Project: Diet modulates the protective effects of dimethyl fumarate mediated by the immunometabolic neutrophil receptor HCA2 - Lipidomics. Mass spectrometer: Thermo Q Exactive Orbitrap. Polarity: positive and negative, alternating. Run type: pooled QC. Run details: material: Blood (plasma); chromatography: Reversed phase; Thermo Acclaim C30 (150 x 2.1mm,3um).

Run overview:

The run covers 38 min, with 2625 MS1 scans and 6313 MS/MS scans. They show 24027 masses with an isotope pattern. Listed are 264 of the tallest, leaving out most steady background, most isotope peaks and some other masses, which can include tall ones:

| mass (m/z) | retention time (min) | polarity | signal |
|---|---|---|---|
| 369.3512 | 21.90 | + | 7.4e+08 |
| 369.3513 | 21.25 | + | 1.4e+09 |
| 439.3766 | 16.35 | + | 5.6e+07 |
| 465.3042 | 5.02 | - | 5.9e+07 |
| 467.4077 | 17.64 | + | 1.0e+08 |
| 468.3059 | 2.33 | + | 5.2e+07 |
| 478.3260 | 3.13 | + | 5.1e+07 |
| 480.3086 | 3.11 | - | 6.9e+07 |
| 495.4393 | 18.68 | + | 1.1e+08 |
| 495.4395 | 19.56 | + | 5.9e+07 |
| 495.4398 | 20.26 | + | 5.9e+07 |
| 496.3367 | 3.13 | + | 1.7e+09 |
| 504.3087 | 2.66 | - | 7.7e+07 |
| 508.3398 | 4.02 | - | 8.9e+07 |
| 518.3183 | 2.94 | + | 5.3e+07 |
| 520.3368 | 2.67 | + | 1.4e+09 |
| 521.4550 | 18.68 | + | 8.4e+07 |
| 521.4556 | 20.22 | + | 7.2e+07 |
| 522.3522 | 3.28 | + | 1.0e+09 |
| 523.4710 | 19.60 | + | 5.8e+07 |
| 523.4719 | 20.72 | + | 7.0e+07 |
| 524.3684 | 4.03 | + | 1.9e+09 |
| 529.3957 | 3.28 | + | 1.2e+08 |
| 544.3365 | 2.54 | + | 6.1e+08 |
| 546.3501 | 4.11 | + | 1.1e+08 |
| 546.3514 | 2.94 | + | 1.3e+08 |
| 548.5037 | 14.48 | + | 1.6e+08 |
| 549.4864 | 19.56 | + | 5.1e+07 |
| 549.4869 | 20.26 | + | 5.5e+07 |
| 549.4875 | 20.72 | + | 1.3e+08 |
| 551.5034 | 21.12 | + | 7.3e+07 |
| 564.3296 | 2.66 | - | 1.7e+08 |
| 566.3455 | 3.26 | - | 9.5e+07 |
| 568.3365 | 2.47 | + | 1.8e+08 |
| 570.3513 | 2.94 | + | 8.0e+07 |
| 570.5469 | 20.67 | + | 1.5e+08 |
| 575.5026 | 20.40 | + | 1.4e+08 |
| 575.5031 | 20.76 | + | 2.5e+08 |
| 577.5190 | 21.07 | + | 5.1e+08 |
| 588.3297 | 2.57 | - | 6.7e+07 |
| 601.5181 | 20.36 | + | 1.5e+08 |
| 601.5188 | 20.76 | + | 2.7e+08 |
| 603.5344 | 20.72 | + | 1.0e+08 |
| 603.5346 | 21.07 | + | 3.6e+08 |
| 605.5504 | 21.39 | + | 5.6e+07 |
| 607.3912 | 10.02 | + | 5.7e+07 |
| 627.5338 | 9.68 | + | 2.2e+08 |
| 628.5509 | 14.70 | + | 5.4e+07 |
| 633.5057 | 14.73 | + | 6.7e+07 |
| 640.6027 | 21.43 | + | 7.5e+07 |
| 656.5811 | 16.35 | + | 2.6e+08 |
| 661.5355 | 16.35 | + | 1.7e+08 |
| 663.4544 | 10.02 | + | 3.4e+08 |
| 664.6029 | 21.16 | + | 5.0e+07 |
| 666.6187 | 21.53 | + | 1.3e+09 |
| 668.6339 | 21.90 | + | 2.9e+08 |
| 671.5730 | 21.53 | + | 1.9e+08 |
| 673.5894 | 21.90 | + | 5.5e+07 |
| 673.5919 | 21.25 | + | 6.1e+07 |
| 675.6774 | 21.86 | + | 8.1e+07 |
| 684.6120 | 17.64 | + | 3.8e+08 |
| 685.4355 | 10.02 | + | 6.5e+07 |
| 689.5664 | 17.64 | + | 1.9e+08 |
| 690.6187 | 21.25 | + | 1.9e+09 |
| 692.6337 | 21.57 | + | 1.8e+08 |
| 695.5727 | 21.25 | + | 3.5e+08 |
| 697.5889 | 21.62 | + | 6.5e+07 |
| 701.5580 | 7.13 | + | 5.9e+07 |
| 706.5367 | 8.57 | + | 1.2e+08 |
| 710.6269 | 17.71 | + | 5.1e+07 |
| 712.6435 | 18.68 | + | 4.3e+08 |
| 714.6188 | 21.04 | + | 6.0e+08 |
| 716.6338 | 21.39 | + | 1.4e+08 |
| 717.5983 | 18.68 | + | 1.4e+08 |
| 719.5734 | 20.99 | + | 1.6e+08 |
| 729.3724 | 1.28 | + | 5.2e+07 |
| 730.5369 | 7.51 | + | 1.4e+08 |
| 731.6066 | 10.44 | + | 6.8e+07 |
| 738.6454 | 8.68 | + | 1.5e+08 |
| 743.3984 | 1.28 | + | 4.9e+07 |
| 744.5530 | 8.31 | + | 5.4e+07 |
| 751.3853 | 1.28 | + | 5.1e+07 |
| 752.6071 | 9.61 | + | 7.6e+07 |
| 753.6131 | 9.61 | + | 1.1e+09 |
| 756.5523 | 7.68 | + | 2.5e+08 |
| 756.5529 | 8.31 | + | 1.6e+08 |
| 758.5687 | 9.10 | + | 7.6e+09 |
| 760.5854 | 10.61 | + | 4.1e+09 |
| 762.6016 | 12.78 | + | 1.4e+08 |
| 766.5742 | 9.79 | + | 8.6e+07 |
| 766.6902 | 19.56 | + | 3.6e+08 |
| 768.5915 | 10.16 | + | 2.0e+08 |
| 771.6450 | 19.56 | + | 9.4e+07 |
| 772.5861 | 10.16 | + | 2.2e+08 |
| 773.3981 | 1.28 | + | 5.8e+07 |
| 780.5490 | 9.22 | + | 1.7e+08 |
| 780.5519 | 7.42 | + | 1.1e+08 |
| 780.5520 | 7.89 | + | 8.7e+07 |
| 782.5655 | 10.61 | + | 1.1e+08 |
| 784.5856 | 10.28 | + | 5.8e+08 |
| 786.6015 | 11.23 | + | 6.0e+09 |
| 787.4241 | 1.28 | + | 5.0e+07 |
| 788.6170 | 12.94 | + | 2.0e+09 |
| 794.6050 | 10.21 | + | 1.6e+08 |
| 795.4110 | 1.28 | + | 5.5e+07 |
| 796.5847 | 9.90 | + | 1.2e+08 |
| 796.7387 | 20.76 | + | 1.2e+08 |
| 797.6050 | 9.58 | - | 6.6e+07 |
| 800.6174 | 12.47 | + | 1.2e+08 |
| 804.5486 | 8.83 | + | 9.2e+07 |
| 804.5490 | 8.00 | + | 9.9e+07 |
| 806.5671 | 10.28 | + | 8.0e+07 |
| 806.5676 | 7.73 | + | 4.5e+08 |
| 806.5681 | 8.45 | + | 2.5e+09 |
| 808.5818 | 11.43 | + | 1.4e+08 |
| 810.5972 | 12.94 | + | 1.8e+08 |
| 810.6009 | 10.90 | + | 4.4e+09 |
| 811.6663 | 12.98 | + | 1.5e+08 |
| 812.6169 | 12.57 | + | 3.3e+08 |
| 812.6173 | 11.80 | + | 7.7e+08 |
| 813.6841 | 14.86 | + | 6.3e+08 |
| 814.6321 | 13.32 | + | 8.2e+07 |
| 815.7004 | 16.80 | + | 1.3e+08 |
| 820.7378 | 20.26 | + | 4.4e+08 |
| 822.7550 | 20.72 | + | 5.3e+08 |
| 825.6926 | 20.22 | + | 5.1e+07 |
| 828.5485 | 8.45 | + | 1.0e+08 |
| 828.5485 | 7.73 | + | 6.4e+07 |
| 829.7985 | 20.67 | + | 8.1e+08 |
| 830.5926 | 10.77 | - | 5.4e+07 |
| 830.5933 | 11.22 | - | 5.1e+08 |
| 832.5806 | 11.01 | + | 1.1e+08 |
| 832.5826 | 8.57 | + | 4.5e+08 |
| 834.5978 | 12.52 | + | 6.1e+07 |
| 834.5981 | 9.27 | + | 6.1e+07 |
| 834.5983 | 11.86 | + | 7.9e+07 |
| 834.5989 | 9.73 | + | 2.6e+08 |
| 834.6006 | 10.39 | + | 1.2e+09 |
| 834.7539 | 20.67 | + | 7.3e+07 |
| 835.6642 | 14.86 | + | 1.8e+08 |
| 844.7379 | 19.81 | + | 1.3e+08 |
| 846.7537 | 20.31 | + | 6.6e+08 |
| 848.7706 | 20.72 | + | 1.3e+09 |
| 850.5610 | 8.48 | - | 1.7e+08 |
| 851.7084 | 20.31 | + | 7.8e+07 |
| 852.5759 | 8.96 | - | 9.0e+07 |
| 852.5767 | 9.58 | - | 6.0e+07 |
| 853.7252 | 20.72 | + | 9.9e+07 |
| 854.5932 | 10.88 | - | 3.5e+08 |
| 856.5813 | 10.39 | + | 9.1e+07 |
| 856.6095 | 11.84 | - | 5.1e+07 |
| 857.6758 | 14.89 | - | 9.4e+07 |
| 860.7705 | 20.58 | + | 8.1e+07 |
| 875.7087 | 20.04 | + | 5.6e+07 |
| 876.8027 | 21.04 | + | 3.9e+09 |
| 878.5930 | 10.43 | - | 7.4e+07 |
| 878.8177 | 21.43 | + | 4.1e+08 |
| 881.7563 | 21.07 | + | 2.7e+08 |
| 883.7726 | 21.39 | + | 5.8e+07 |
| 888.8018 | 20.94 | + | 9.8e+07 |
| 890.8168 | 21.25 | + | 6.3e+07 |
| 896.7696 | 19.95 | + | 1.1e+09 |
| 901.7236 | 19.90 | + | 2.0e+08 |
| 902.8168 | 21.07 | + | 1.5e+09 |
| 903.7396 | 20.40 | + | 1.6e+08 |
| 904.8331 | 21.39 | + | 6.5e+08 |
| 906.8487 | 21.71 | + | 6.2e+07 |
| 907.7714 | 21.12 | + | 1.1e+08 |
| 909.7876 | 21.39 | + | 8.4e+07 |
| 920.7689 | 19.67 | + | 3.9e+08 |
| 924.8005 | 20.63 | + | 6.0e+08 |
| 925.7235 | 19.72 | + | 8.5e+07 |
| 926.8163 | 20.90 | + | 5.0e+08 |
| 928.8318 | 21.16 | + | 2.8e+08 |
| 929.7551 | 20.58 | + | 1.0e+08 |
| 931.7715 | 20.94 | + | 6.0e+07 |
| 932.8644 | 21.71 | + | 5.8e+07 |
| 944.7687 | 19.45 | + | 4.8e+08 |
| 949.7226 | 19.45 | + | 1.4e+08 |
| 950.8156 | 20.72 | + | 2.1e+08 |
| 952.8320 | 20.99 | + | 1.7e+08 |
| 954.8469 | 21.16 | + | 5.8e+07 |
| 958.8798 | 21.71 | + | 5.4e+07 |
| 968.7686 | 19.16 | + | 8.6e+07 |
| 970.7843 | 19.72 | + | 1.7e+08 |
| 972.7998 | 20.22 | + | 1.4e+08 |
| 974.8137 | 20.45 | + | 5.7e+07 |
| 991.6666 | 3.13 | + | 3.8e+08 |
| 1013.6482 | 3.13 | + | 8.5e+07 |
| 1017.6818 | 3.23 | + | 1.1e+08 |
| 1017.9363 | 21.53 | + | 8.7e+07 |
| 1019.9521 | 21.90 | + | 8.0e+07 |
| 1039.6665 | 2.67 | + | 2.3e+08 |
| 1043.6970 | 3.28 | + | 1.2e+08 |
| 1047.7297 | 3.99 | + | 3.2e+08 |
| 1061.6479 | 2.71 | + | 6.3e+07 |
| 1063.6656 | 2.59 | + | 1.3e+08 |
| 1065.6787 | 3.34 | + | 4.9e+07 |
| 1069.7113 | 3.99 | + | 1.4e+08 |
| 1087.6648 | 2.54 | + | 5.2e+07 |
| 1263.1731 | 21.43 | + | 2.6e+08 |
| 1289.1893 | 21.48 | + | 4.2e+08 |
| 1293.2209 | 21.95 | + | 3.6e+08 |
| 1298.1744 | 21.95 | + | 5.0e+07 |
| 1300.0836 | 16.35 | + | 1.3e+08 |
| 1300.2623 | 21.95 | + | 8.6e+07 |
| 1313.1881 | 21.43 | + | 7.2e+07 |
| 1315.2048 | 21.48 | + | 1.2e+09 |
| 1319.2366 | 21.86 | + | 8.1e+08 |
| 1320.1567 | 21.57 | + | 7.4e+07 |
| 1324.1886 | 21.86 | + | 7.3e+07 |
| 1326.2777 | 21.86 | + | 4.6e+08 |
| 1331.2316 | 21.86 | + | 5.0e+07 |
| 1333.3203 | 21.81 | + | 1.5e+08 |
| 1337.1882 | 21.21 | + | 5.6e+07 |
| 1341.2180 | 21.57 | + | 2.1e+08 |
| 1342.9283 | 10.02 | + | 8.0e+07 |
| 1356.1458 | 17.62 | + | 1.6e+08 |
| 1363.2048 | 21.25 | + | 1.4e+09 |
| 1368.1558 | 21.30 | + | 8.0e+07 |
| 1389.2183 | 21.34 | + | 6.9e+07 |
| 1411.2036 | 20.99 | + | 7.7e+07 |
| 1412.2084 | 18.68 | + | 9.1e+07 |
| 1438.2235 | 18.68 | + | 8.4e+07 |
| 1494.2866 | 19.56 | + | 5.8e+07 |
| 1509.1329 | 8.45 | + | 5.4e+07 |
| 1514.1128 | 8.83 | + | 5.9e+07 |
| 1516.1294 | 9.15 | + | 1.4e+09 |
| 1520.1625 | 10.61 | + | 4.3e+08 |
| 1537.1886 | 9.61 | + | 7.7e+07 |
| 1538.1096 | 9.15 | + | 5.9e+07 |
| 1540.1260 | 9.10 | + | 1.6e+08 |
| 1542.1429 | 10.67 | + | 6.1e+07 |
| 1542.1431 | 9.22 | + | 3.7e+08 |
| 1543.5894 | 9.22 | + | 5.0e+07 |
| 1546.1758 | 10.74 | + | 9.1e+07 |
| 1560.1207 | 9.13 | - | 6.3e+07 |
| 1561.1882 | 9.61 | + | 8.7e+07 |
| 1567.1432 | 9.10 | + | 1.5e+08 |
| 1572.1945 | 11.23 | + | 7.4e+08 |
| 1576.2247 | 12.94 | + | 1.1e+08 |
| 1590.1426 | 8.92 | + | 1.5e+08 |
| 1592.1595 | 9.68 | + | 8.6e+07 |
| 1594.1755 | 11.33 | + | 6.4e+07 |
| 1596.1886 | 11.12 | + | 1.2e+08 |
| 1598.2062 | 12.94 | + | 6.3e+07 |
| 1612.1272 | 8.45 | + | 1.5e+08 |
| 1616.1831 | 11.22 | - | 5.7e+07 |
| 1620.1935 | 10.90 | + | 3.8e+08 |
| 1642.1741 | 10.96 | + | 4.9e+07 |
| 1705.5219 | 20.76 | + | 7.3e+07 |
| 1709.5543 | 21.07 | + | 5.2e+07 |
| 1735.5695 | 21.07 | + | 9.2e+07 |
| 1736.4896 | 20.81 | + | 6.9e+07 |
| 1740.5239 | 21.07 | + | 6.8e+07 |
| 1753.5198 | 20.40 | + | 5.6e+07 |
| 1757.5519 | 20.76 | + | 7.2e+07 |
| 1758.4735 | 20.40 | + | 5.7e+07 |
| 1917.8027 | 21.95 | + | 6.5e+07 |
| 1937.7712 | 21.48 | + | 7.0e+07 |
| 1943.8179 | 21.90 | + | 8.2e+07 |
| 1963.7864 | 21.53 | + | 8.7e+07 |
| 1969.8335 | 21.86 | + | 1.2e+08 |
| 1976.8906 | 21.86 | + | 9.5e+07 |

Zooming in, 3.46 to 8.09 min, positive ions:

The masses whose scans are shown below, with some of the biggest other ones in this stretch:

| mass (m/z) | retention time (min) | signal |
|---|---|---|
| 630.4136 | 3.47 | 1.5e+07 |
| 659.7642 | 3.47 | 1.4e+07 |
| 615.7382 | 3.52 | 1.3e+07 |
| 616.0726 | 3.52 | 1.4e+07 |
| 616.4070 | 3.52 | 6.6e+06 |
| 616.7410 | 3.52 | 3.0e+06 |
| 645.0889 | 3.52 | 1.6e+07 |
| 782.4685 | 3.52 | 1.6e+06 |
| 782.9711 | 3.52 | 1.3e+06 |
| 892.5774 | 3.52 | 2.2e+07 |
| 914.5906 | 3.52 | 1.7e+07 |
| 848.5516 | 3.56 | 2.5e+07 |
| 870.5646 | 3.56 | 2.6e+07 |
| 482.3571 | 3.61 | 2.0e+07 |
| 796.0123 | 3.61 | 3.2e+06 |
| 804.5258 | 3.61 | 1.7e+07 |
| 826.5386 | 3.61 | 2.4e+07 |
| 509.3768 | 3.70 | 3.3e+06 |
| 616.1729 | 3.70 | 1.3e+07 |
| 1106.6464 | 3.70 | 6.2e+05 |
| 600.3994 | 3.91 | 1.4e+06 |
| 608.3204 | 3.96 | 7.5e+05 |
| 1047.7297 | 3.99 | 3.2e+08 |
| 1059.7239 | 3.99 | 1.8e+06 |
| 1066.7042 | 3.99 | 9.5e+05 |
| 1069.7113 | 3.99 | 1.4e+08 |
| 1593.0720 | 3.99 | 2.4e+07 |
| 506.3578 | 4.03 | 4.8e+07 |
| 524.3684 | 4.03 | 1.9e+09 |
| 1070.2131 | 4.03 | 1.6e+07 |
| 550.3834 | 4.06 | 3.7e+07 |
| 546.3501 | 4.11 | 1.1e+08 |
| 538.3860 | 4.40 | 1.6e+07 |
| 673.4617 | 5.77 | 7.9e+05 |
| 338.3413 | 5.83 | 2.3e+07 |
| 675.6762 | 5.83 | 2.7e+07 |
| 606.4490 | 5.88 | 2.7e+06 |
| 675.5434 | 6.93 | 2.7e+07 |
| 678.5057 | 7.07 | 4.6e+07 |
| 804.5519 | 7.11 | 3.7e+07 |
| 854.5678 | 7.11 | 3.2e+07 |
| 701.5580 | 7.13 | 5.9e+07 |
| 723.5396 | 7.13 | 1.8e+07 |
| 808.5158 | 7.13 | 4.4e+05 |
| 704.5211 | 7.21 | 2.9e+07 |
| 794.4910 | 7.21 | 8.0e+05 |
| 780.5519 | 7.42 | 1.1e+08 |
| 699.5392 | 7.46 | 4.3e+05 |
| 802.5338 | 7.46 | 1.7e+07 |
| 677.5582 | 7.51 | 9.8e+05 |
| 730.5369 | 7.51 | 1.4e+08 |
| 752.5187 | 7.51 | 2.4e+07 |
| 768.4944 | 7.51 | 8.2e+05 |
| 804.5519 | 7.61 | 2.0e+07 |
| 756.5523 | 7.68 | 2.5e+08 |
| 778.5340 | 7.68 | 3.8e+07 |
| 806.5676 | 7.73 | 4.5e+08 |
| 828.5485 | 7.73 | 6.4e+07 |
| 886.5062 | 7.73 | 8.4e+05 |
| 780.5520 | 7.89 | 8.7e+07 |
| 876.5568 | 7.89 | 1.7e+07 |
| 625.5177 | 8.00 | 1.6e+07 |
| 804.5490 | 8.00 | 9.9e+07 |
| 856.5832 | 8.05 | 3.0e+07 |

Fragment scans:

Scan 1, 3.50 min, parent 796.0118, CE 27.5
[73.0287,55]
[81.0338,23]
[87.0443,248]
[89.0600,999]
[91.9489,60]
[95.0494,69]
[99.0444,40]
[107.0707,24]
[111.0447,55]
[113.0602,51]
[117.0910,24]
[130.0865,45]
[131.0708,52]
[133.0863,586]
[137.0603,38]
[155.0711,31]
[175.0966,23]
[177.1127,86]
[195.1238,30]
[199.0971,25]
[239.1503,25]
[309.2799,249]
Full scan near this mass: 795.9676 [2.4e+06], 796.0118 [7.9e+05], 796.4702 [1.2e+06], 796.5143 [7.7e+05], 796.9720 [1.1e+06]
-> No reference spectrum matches. Formula: undetermined. Small ions: 89.0600 C4H9O2+, 87.0443 C4H7O2+, 73.0287 C3H5O2+. The spectrum may be mixed.

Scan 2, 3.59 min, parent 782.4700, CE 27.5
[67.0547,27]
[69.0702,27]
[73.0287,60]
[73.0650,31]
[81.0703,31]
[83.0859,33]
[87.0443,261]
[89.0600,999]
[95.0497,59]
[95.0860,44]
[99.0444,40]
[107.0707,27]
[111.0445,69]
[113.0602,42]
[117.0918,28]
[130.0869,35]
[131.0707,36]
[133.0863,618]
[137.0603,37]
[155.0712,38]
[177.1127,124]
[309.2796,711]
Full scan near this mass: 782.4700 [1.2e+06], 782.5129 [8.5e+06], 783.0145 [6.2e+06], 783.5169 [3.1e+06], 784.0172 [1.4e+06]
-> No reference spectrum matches. Formula: undetermined. Small ions: 89.0600 C4H9O2+, 87.0443 C4H7O2+, 73.0287 C3H5O2+. The spectrum may be mixed.

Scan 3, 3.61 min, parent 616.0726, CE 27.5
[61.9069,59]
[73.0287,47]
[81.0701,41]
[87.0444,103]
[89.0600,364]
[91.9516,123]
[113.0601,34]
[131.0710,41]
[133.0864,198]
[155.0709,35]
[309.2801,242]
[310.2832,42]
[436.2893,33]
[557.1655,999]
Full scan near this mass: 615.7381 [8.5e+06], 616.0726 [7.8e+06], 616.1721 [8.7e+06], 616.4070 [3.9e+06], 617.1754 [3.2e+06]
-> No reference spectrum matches. Formula: undetermined. Small ions: 89.0600 C4H9O2+, 87.0444 C4H7O2+. The spectrum may be mixed.

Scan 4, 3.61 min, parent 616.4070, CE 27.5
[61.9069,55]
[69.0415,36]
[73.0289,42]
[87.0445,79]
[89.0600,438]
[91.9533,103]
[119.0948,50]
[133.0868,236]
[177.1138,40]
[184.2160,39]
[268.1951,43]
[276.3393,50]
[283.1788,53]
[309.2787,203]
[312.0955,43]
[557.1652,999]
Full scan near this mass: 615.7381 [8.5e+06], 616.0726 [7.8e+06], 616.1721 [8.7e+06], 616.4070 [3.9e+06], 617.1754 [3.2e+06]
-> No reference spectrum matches. Formula: undetermined. Small ions: 89.0600 C4H9O2+, 87.0445 C4H7O2+. The spectrum may be mixed.

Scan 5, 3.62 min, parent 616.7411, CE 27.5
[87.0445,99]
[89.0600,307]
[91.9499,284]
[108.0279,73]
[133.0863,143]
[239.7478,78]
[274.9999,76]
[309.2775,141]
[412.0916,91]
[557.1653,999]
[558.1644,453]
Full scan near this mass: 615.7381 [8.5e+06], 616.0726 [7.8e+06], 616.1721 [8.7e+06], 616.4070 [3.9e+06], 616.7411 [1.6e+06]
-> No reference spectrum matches. Formula: undetermined. Small ions: 89.0600 C4H9O2+, 87.0445 C4H7O2+. The spectrum may be mixed.

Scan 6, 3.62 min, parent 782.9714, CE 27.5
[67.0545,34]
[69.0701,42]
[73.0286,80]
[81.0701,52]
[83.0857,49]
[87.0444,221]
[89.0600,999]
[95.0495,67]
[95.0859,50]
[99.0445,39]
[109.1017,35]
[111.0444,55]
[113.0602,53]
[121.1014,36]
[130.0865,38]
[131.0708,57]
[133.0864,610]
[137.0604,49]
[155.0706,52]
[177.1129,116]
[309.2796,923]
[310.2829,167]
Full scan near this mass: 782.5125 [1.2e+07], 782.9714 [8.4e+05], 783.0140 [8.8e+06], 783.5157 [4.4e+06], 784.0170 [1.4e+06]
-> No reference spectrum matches. Formula: undetermined. Small ions: 95.0859 C7H11+, 89.0600 C4H9O2+, 87.0444 C4H7O2+, 81.0701 C6H9+, 73.0286 C3H5O2+. The spectrum may be mixed.

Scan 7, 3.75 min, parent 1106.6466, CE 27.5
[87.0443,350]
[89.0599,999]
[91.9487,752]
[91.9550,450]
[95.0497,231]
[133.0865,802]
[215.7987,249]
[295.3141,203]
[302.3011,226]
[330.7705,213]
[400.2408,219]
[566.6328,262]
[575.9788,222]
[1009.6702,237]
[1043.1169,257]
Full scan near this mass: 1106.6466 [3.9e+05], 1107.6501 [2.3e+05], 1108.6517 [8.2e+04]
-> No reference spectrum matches. Formula: undetermined. Small ions: 89.0599 C4H9O2+, 87.0443 C4H7O2+.

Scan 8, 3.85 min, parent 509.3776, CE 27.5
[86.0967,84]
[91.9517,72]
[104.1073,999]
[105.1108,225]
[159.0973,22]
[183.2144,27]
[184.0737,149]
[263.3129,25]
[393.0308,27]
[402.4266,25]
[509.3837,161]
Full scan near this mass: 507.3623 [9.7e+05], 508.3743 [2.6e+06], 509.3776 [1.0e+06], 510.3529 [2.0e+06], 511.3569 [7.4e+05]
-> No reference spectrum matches. Formula: undetermined. Small ions: 104.1073 C5H14NO+, 86.0967 C5H12N+.

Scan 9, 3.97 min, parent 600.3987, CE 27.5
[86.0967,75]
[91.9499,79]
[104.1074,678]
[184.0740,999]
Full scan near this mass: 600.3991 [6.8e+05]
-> Tentative composition C32H59NO7P+. Class: Glycerophospholipids.
Fragment ions: 86.0967 = C5H12N+; 104.1074 = C5H14NO+; 184.0740 = C5H15NO4P+

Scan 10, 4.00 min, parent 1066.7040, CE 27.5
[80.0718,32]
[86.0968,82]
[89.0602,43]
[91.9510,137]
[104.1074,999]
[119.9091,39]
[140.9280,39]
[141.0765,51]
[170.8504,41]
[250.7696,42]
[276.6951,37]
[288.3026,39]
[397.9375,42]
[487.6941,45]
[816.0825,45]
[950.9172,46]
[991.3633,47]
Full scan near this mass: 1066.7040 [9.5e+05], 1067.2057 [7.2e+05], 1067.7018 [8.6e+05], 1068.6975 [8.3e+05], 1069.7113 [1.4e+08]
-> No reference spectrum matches. Formula: undetermined. Small ions: 141.0765 C5H9N4O+, 104.1074 C5H14NO+, 86.0968 C5H12N+.

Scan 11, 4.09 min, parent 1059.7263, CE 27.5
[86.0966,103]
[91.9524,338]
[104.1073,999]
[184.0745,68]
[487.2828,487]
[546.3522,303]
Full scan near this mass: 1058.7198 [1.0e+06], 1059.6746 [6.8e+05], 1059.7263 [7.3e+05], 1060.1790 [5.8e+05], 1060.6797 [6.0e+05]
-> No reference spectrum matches. Formula: undetermined. Small ions: 104.1073 C5H14NO+, 86.0966 C5H12N+. The spectrum may be mixed.

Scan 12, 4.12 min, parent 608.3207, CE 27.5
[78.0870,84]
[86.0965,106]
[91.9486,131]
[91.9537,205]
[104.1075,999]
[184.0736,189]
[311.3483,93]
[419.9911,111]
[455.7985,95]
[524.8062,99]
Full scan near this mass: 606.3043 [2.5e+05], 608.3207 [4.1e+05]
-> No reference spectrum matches. Ranked ion formulas (unconfirmed): C28H51NO11P+, score 0.11. Small ions: 104.1075 C5H14NO+, 86.0965 C5H12N+.

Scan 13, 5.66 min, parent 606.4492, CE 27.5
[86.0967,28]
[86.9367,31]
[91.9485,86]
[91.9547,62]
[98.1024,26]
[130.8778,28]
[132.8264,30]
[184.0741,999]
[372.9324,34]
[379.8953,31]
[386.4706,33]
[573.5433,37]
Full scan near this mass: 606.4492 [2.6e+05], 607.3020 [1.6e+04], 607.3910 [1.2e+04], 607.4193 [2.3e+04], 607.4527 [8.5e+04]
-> Tentatively the lipid LPC 24:1 (C32H64NO7P, [M+H]+). A better scan would help confirm this.
Fragment ions: 184.0741 = C5H15NO4P+

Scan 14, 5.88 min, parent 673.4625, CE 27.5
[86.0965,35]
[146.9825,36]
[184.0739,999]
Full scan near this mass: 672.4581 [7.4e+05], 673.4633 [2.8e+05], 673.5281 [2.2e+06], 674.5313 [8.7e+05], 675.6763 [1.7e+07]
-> Composition C34H68NNaO8P+; not identified further. Class: Glycerophospholipids. The selected precursor is its M+1 isotope peak. The spectrum may be mixed.

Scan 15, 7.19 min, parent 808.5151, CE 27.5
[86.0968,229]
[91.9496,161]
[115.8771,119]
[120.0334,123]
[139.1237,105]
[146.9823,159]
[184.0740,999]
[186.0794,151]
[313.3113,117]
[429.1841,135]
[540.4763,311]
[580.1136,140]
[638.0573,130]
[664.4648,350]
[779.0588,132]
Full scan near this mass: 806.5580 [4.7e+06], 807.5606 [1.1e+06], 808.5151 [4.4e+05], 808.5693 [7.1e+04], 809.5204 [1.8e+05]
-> Probably PS 38:6, C44H74NO10P, as [M+H]+. A better scan would help confirm this.
Fragment ions: 86.0968 = C5H12N+; 184.0740 = C5H15NO4P+; 313.3113 = C20H41O2+

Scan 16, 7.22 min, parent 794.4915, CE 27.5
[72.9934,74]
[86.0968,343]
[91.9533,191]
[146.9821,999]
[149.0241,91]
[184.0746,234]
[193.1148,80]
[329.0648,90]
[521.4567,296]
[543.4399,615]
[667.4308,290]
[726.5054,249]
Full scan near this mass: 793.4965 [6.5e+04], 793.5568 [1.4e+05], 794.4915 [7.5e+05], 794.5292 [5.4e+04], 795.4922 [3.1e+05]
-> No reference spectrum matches. Formula: undetermined. Small ions: 86.0968 C5H12N+, 72.9934 C2HO3+.

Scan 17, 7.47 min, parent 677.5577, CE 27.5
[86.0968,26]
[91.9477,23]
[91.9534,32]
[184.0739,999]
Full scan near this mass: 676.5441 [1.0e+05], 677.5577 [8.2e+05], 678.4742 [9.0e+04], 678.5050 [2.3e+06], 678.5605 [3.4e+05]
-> Level 3: SM 32:0;O2 | C37H77N2O6P | [M+H]+.
Fragment ions: 184.0739 = C5H15NO4P+

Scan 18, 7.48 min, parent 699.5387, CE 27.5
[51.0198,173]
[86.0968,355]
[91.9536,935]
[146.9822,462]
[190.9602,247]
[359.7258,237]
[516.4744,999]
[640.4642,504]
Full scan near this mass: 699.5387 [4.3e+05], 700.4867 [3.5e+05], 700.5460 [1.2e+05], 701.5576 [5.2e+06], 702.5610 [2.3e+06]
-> Appears at about the same time as scan 17, and together they fit one molecule, C37H77N2O6P, as [M+H]+ there and [M+Na]+ here. Lipid SM 32:0;O2 (C37H77N2O6P, [M+Na]+); chains and positions are not fixed.
Fragment ions: 86.0968 = C5H12N+; 146.9822 = C2H5NaO4P+

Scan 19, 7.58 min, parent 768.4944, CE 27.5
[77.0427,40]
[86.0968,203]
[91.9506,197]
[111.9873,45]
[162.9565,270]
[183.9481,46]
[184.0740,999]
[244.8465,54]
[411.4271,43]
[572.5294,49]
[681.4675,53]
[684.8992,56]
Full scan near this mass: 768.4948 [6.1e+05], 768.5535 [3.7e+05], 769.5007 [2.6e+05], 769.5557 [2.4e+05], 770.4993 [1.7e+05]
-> Composition C40H76KNO8P+; not identified further. Class: Glycerophospholipids. Another ion of the same compound would help confirm this.
Fragment ions: 86.0968 = C5H12N+; 162.9565 = C2H5KO4P+

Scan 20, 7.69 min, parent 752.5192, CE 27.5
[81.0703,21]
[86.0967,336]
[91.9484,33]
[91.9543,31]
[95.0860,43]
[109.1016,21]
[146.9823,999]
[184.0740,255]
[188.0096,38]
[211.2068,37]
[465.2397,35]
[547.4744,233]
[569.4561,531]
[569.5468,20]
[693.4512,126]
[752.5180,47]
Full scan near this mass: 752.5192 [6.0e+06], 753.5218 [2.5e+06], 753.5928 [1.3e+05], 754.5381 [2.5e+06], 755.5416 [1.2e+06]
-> Comes out with scan 19, and together they fit one molecule, C40H76NO8P, as [M+K]+ there and [M+Na]+ here. So this ion is probably C40H76NNaO8P+.
Fragment ions: 86.0967 = C5H12N+; 95.0860 = C7H11+; 146.9823 = C2H5NaO4P+; 693.4512 = C37H67NaO8P+; 752.5180 = C40H76NNaO8P+ (precursor)

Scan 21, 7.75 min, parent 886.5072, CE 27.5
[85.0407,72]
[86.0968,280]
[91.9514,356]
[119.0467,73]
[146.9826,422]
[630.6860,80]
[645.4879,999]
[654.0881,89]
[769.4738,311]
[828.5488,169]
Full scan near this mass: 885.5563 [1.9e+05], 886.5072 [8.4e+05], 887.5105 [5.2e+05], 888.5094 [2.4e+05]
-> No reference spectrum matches. Formula: undetermined. Small ions: 86.0968 C5H12N+, 85.0407 C3H5N2O+.

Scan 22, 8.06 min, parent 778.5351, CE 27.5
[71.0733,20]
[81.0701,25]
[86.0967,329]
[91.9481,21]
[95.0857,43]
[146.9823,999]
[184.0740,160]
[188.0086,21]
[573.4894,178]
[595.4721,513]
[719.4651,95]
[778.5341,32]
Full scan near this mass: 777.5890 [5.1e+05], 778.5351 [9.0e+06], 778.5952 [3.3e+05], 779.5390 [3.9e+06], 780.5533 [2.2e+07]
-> Composition C42H78NNaO8P+; not identified further. Class: Glycerophospholipids.
Fragment ions: 86.0967 = C5H12N+; 95.0857 = C7H11+; 146.9823 = C2H5NaO4P+; 719.4651 = C39H69NaO8P+; 778.5341 = C42H78NNaO8P+ (precursor)

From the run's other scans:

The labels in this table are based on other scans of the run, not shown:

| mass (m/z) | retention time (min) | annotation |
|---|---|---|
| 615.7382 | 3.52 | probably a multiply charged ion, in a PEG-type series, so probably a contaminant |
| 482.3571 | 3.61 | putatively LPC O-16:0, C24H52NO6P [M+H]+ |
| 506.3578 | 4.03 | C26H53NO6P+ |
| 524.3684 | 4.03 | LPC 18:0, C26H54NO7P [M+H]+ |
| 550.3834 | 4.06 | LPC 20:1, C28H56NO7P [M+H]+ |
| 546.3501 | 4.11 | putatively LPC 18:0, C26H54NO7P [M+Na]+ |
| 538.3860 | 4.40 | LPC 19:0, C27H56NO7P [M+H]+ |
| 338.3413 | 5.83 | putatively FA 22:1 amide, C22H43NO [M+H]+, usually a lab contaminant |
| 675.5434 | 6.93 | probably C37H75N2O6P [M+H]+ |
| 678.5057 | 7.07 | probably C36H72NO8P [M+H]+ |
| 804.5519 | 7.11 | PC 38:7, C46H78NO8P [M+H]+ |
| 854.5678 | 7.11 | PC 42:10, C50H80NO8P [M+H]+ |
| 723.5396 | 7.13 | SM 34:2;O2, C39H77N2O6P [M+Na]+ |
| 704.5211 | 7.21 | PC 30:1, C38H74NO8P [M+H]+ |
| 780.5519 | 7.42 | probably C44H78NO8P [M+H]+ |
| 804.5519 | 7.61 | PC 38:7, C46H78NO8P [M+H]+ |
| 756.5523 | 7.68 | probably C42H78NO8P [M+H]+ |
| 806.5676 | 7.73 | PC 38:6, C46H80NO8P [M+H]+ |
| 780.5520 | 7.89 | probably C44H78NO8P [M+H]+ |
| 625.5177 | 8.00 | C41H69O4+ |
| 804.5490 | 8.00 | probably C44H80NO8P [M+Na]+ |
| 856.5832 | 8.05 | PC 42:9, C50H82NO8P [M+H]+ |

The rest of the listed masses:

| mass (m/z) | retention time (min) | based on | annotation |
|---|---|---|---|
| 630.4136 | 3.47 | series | probably an ethoxylated polymer, in a series with steps of C2H4O |
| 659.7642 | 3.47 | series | probably an ethoxylated polymer, in a series with steps of C2H4O |
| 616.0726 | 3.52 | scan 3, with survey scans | probably an isotope peak of 615.7382 |
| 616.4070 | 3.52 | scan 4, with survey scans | probably an isotope peak of 615.7382 |
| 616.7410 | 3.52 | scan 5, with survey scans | probably an isotope peak of 615.7382 |
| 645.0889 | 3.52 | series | probably an ethoxylated polymer, in a series with steps of C2H4O |
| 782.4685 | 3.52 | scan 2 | not assigned |
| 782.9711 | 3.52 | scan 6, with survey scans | probably an isotope peak of 782.4685 |
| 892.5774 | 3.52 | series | probably an ethoxylated polymer, in a series with steps of C2H4O |
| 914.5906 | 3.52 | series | probably an ethoxylated polymer, in a series with steps of C2H4O |
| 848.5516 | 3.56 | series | probably an ethoxylated polymer, in a series with steps of C2H4O |
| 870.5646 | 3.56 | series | probably an ethoxylated polymer, in a series with steps of C2H4O |
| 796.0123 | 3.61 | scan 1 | not assigned |
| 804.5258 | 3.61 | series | probably an ethoxylated polymer, in a series with steps of C2H4O |
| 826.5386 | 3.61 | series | probably an ethoxylated polymer, in a series with steps of C2H4O |
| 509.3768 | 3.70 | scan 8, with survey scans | probably an isotope peak of 508.3733 |
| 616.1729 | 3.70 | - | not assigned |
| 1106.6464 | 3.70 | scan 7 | not assigned |
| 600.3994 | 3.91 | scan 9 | tentatively C32H59NO7P+ |
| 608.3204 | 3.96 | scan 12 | not assigned |
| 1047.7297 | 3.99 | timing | probably [2M+H]+ of the molecule that gives 524.3684 (LPC 18:0) |
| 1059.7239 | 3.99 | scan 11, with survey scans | probably an isotope peak of 1058.7201 |
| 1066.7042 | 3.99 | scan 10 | not assigned |
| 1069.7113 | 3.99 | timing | probably [2M+Na]+ of the molecule that gives 524.3684 (LPC 18:0) |
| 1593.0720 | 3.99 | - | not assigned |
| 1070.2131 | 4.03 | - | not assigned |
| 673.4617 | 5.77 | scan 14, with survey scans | probably an isotope peak of 672.4578 |
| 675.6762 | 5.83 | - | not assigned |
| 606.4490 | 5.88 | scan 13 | tentatively LPC 24:1, C32H64NO7P [M+H]+ |
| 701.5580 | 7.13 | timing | probably [M+H]+ of the molecule that gives 723.5396 (SM 34:2;O2) |
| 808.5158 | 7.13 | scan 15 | likely PS 38:6, C44H74NO10P [M+H]+ |
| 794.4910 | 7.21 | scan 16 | not assigned |
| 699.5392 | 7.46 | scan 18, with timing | probably [M+Na]+ of the molecule that gives 677.5582 (SM 32:0;O2) |
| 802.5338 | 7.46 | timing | probably [M+Na]+ of the molecule that gives 780.5519 (C44H78NO8P) |
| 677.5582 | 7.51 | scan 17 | SM 32:0;O2, C37H77N2O6P [M+H]+ |
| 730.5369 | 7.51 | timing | probably [M+H]+ of the molecule that gives 752.5187 (C40H76NO8P) |
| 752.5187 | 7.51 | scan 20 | probably C40H76NO8P [M+Na]+ |
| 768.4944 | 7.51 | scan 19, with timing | probably [M+K]+ of the molecule that gives 752.5187 (C40H76NO8P) |
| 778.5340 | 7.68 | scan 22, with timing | probably [M+Na]+ of the molecule that gives 756.5523 (C42H78NO8P) |
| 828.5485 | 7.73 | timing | probably [M+Na]+ of the molecule that gives 806.5676 (PC 38:6) |
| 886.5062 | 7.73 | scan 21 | not assigned |
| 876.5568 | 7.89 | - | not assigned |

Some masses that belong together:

- At 4.03 min, 3 masses probably come from one molecule, LPC 18:0 (C26H54NO7P): 524.3684 [M+H]+, 1047.7297 [2M+H]+ and 1069.7113 [2M+Na]+.
- At 7.13 min, 2 masses probably come from one molecule, SM 34:2;O2 (C39H77N2O6P): 723.5396 [M+Na]+ and 701.5580 [M+H]+.
- At 7.42 min, 2 masses probably come from one molecule, C44H78NO8P: 780.5519 [M+H]+ and 802.5338 [M+Na]+.
- At 7.51 min, 2 masses probably come from one molecule, SM 32:0;O2 (C37H77N2O6P): 677.5582 [M+H]+ and 699.5392 [M+Na]+.
- At 7.51 min, 3 masses probably come from one molecule, C40H76NO8P: 752.5187 [M+Na]+, 730.5369 [M+H]+ and 768.4944 [M+K]+.
- At 7.68 min, 2 masses probably come from one molecule, C42H78NO8P: 756.5523 [M+H]+ and 778.5340 [M+Na]+.
- At 7.73 min, 2 masses probably come from one molecule, PC 38:6 (C46H80NO8P): 806.5676 [M+H]+ and 828.5485 [M+Na]+.